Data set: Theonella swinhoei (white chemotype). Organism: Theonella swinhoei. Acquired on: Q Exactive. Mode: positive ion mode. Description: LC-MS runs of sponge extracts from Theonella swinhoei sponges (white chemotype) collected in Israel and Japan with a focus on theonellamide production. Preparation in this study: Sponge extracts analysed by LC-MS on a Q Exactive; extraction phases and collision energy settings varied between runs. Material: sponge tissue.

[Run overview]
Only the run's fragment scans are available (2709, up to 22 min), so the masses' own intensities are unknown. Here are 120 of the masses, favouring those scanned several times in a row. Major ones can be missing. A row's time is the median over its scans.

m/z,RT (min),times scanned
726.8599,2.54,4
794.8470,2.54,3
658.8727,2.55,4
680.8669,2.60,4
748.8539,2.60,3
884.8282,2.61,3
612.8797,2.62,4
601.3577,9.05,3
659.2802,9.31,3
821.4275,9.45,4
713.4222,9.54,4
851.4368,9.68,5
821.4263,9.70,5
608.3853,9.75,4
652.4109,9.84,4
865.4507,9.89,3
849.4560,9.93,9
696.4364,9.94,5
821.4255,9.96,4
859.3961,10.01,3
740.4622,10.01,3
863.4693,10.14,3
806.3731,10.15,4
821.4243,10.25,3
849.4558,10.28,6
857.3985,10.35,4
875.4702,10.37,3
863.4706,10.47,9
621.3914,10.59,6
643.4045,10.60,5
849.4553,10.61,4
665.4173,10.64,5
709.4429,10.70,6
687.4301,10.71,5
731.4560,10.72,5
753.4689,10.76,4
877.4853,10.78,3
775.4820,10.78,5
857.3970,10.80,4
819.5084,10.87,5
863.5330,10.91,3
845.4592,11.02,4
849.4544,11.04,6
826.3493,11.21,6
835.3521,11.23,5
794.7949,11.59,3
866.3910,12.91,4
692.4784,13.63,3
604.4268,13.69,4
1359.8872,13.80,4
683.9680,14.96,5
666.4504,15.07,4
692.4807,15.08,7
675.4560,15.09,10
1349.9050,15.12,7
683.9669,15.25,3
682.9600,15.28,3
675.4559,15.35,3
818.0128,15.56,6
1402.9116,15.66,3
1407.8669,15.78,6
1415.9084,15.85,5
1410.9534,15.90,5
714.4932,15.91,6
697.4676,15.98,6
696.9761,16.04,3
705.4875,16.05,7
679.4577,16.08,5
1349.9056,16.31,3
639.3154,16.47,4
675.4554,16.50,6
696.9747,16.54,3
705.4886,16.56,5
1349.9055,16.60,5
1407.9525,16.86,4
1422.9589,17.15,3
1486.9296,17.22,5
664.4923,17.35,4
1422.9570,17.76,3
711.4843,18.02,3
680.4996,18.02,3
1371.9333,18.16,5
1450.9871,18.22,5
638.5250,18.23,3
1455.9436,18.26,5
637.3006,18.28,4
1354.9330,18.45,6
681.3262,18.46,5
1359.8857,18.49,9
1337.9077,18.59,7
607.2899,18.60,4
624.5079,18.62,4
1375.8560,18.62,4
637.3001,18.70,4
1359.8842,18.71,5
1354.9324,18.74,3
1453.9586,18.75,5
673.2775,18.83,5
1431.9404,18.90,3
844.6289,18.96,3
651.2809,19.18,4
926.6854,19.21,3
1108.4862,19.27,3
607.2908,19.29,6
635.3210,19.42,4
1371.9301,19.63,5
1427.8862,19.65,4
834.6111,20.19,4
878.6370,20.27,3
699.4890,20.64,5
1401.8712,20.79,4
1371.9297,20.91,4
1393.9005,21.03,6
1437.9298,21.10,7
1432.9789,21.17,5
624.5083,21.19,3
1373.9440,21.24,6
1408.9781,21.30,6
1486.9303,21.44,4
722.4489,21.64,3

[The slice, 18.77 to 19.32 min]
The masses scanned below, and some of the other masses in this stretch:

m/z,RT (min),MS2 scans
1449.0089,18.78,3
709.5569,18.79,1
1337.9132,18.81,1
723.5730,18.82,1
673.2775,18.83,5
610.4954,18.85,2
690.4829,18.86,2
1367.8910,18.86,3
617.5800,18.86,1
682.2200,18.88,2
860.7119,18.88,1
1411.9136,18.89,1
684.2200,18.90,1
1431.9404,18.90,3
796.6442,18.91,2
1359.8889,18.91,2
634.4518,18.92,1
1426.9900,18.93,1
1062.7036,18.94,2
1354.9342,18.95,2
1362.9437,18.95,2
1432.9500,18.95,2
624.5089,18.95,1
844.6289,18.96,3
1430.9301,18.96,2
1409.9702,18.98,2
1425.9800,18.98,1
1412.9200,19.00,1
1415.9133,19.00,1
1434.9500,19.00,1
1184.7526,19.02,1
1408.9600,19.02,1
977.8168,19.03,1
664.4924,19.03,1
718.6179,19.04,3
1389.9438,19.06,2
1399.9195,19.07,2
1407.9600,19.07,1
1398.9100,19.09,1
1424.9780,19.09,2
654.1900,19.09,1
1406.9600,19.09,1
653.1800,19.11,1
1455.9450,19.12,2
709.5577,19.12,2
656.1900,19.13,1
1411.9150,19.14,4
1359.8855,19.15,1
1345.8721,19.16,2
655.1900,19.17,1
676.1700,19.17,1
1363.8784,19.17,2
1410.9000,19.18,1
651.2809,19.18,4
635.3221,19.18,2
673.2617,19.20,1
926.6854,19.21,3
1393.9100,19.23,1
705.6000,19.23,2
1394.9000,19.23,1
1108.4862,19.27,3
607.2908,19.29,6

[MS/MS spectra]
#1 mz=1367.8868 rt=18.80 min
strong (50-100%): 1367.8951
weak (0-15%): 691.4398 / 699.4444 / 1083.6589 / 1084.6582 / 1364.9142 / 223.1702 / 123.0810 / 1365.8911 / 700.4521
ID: Small ions: 123.0810 C8H11O+.

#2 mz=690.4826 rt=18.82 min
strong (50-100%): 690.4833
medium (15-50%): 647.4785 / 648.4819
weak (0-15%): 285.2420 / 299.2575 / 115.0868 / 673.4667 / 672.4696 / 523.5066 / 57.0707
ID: Precursor loses HNCO to 647.4785. Small ions: 115.0868 C5H11N2O+, 57.0707 C4H9+.

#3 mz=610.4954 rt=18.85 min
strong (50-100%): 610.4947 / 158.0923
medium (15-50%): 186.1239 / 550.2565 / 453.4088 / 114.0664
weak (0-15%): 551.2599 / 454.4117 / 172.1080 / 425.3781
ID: Small ions: 158.0923 C6H12N3O2+, 114.0664 C4H8N3O+.

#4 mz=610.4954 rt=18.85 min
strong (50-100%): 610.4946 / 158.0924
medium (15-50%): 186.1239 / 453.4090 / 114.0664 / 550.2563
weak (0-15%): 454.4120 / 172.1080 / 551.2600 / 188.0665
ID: Small ions: 172.1080 C7H14N3O2+, 158.0924 C6H12N3O2+, 114.0664 C4H8N3O+.

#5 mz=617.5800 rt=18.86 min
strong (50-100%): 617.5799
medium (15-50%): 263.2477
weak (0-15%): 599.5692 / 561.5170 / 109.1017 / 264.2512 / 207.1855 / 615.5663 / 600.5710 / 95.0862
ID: Small ions: 109.1017 C8H13+, 95.0862 C7H11+.

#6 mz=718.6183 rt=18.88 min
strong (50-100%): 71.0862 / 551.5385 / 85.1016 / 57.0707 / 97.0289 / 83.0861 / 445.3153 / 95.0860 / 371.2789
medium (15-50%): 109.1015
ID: Likely formula C41H80O8 ([M+NH4]+, ion C41H84NO8+). Estimated probability 0.97.
Assigned peaks: 109.1015 = C8H13+; 97.0289 = C5H5O2+; 95.0860 = C7H11+; 85.1016 = C6H13+; 83.0861 = C6H11+; 71.0862 = C5H11+; 57.0707 = C4H9+

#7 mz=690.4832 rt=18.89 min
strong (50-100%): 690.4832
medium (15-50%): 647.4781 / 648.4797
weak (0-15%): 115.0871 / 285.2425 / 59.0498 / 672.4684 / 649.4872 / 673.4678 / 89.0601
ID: Small ions: 115.0871 C5H11N2O+, 89.0601 C4H9O2+, 59.0498 C3H7O+.

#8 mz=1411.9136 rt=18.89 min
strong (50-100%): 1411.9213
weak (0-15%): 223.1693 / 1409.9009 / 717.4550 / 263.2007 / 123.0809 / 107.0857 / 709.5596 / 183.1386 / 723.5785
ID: Ion formula probably C78H132NaO20+. This ion alone may not settle the call. Estimated probability 0.71.
Assigned peaks: 1411.9213 = precursor; 263.2007 = C17H27O2+; 223.1693 = C14H23O2+; 183.1386 = C11H19O2+; 123.0809 = C8H11O+; 107.0857 = C8H11+

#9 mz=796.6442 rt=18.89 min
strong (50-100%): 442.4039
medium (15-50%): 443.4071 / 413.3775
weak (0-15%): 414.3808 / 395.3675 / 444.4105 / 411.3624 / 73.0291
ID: Ion formula probably C50H86NO6+. This scan alone may not settle the call. Estimated probability 0.77.
Assigned peaks: 395.3675 = C29H47+

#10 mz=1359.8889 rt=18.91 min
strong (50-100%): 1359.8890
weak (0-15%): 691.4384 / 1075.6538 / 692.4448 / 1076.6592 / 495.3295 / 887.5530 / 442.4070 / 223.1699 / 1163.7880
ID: Ion formula probably C74H128NaO20+.

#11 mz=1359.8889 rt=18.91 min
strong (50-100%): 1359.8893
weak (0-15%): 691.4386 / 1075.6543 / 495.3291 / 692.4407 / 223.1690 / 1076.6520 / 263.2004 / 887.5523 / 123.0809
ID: Ion formula probably C74H128NaO20+. Estimated probability 0.65.
Assigned peaks: 1359.8893 = precursor; 1075.6543 = C57H96NaO17+; 263.2004 = C15H28NaO2+; 123.0809 = C8H11O+

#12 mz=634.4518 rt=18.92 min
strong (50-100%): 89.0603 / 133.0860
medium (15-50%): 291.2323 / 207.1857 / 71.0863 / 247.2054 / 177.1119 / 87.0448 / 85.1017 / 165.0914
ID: Level 3: C33H60O10 | [M+NH4]+ | Nonoxynol-9 or isomer | CCCCCCCCCc1ccc(OCCOCCOCCOCCOCCOCCOCCOCCOCCO)cc1.
Assigned peaks: 291.2323 = C19H31O2+; 177.1119 = C8H17O4+; 165.0914 = C10H13O2+; 133.0860 = C6H13O3+; 89.0603 = C4H9O2+; 87.0448 = C4H7O2+; 85.1017 = C6H13+; 71.0863 = C5H11+

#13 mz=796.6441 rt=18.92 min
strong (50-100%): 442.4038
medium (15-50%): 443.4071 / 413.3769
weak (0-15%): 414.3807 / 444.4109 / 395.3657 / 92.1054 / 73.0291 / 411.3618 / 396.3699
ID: Ion formula probably C50H86NO6+. This scan alone may not settle the call. Estimated probability 0.77.

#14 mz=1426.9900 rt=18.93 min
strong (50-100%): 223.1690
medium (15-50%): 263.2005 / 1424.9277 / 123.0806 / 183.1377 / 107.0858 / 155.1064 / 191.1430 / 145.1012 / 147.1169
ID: Small ions: 147.1169 C11H15+, 145.1012 C11H13+, 107.0858 C8H11+.

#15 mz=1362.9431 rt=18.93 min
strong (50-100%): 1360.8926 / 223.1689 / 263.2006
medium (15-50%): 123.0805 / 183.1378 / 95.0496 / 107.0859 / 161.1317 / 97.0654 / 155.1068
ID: Small ions: 107.0859 C8H11+, 97.0654 C6H9O+, 95.0496 C6H7O+.

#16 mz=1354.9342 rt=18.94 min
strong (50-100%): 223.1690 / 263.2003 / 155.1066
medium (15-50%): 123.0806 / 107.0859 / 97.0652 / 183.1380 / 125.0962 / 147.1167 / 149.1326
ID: Ion formula probably C74H132NO20+. Estimated probability 0.85.
Assigned peaks: 183.1380 = C11H19O2+; 155.1066 = C9H15O2+; 149.1326 = C11H17+; 147.1167 = C11H15+; 125.0962 = C8H13O+; 123.0806 = C8H11O+; 107.0859 = C8H11+; 97.0652 = C6H9O+

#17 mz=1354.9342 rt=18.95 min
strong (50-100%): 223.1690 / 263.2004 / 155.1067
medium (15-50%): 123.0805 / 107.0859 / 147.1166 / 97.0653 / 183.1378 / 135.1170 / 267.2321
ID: Ion formula probably C74H132NO20+. Estimated probability 0.85.
Assigned peaks: 267.2321 = C17H31O2+; 263.2004 = C17H27O2+; 183.1378 = C11H19O2+; 155.1067 = C9H15O2+; 147.1166 = C11H15+; 135.1170 = C10H15+; 123.0805 = C8H11O+; 107.0859 = C8H11+; 97.0653 = C6H9O+

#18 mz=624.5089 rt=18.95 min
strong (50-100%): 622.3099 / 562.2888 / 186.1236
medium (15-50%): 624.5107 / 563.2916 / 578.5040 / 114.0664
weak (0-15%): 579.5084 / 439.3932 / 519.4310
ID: Precursor loses CH2O2 to 578.5040. Small ions: 114.0664 C4H8N3O+.

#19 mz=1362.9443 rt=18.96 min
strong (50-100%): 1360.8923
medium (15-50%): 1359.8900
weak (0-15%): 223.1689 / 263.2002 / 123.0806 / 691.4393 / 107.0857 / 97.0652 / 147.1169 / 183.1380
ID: Small ions: 147.1169 C11H15+, 107.0857 C8H11+, 97.0652 C6H9O+.

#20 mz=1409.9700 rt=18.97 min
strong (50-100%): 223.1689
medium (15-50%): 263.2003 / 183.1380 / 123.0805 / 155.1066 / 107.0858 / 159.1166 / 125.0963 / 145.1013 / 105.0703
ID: Ion formula probably C77H137N2O20+. This ion alone may not settle the call. Estimated probability 0.63.
Assigned peaks: 183.1380 = C11H19O2+; 159.1166 = C12H15+; 155.1066 = C9H15O2+; 145.1013 = C11H13+; 125.0963 = C8H13O+; 123.0805 = C8H11O+; 107.0858 = C8H11+; 105.0703 = C8H9+

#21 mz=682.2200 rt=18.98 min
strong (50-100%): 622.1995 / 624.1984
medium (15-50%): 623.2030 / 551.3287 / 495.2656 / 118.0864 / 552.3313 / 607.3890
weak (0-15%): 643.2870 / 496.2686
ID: Small ions: 118.0864 C5H12NO2+.

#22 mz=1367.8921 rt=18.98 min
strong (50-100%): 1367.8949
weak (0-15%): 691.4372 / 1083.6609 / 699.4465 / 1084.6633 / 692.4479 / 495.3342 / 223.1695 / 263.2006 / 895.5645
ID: No annotation.

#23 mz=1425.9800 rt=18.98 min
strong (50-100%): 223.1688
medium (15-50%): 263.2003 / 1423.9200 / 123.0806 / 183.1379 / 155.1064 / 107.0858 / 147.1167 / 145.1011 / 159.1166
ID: Small ions: 145.1011 C11H13+, 107.0858 C8H11+.

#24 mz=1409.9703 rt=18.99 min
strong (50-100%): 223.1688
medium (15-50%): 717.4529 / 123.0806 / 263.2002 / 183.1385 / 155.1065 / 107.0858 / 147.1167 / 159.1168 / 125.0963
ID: Ion formula probably C77H137N2O20+. This ion alone may not settle the call. Estimated probability 0.73.
Assigned peaks: 183.1385 = C11H19O2+; 159.1168 = C12H15+; 155.1065 = C9H15O2+; 147.1167 = C11H15+; 125.0963 = C8H13O+; 123.0806 = C8H11O+; 107.0858 = C8H11+

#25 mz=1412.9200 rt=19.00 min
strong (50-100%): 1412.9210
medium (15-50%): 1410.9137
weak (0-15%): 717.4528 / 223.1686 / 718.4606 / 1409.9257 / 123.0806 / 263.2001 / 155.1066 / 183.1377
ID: Ion formula probably C78H132NaO20+. What was isolated is the M+1 isotope of that ion. Estimated probability 0.73.

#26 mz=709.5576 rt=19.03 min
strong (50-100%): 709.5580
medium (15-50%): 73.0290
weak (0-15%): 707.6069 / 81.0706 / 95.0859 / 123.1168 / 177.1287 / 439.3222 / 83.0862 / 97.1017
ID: Likely formula C40H78O8 ([M+Na]+, ion C40H78NaO8+). This ion alone may not settle the call. Estimated probability 0.83.
Assigned peaks: 709.5580 = precursor; 177.1287 = C12H17O+; 123.1168 = C9H15+; 97.1017 = C7H13+; 95.0859 = C7H11+; 83.0862 = C6H11+; 81.0706 = C6H9+; 73.0290 = C3H5O2+

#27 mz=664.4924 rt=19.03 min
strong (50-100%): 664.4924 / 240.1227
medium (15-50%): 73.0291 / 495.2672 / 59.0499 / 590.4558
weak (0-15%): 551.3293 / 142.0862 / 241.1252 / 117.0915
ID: Small ions: 117.0915 C6H13O2+, 73.0291 C3H5O2+, 59.0499 C3H7O+.

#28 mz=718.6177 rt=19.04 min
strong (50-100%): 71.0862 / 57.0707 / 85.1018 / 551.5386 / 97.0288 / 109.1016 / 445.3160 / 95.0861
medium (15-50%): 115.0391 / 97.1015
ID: Ion formula probably C41H84NO8+. Estimated probability 0.79.
Assigned peaks: 115.0391 = C5H7O3+; 109.1016 = C8H13+; 97.1015 = C7H13+; 97.0288 = C5H5O2+; 95.0861 = C7H11+; 85.1018 = C6H13+; 71.0862 = C5H11+; 57.0707 = C4H9+

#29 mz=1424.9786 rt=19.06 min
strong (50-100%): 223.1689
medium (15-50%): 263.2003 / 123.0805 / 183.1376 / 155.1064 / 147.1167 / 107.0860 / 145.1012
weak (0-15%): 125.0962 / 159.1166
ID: Ion formula probably C78H138NO21+. This ion alone may not settle the call. Estimated probability 0.78.
Assigned peaks: 159.1166 = C12H15+; 155.1064 = C9H15O2+; 147.1167 = C11H15+; 145.1012 = C11H13+; 125.0962 = C8H13O+; 123.0805 = C8H11O+; 107.0860 = C8H11+

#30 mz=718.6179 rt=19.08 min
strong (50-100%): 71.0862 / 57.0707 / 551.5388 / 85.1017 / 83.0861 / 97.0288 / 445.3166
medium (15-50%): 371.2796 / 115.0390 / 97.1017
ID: Likely formula C41H80O8 ([M+NH4]+, ion C41H84NO8+). Estimated probability 0.97.
Assigned peaks: 371.2796 = C21H39O5+; 115.0390 = C5H7O3+; 97.1017 = C7H13+; 97.0288 = C5H5O2+; 85.1017 = C6H13+; 83.0861 = C6H11+; 71.0862 = C5H11+; 57.0707 = C4H9+

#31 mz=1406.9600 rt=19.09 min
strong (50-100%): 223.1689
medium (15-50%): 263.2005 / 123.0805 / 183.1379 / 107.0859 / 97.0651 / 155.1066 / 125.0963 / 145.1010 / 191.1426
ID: Ion formula probably C78H136NO20+. Estimated probability 0.51.
Assigned peaks: 263.2005 = C17H27O2+; 183.1379 = C11H19O2+; 155.1066 = C9H15O2+; 145.1010 = C11H13+; 125.0963 = C8H13O+; 123.0805 = C8H11O+; 107.0859 = C8H11+; 97.0651 = C6H9O+

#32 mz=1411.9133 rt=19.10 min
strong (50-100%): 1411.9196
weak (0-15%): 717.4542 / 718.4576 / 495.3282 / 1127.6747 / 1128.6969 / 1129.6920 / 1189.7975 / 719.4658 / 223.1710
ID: Ion formula probably C78H132NaO20+.

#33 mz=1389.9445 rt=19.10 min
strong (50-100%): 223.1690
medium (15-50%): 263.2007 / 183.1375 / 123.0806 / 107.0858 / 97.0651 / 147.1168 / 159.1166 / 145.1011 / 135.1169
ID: Ion formula probably C78H133O20+. Estimated probability 0.81.
Assigned peaks: 263.2007 = C17H27O2+; 159.1166 = C12H15+; 147.1168 = C11H15+; 145.1011 = C11H13+; 135.1169 = C10H15+; 123.0806 = C8H11O+; 107.0858 = C8H11+; 97.0651 = C6H9O+

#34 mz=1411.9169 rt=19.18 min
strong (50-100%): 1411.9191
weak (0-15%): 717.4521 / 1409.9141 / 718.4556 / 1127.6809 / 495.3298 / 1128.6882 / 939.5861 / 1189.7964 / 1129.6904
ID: Ion formula probably C78H132NaO20+.

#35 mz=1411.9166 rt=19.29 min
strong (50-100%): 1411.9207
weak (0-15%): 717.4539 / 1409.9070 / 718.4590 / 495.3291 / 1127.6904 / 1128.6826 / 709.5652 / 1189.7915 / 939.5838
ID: Ion formula probably C78H132NaO20+.

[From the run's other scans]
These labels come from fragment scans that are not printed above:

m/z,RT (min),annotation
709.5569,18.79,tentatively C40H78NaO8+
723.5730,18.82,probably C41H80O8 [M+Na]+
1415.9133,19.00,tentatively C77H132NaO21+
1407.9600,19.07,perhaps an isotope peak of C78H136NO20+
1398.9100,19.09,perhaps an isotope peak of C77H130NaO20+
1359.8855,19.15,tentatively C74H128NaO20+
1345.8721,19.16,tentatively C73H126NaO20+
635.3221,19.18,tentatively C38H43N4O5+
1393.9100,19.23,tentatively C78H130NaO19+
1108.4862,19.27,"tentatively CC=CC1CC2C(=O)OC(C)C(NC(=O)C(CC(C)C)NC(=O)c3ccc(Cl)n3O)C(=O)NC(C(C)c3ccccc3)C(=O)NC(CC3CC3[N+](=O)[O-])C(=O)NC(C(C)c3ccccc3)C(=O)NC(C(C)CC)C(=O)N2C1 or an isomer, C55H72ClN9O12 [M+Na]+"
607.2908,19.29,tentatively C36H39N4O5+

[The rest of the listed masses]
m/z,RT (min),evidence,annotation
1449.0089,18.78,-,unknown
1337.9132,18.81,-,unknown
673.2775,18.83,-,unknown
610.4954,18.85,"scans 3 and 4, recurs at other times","unknown (perhaps background, or a peak's tail)"
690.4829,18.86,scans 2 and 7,unknown
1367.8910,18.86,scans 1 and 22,unknown
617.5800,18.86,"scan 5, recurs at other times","unknown (perhaps background, or a peak's tail)"
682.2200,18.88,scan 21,unknown
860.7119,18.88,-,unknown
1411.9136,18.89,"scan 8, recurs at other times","tentatively C78H132NaO20+ (perhaps background, or a peak's tail)"
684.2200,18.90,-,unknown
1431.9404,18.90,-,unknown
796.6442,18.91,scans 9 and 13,tentatively C50H86NO6+
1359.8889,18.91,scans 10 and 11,tentatively C74H128NaO20+
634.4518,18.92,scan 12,"tentatively Nonoxynol-9 or an isomer, C33H60O10 [M+NH4]+, usually a lab contaminant"
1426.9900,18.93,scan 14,unknown
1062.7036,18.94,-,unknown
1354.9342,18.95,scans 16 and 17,tentatively C74H132NO20+
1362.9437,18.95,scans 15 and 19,unknown
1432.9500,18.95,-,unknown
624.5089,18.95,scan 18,unknown
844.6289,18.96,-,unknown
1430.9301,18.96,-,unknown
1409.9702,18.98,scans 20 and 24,tentatively C77H137N2O20+
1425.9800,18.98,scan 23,unknown
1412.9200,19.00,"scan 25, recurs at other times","perhaps an isotope peak of C78H132NaO20+ (perhaps background, or a peak's tail)"
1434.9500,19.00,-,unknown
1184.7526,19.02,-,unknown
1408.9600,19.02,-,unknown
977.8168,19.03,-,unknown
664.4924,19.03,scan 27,unknown
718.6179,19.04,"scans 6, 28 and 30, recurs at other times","probably C41H80O8 [M+NH4]+ (perhaps background, or a peak's tail)"
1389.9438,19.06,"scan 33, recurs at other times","tentatively C78H133O20+ (perhaps background, or a peak's tail)"
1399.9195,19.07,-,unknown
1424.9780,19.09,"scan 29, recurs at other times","tentatively C78H138NO21+ (perhaps background, or a peak's tail)"
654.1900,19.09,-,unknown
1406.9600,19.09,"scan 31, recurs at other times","tentatively C78H136NO20+ (perhaps background, or a peak's tail)"
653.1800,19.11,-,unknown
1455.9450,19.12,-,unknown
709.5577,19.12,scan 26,probably C40H78O8 [M+Na]+
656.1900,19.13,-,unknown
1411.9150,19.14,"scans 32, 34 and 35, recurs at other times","tentatively C78H132NaO20+ (perhaps background, or a peak's tail)"
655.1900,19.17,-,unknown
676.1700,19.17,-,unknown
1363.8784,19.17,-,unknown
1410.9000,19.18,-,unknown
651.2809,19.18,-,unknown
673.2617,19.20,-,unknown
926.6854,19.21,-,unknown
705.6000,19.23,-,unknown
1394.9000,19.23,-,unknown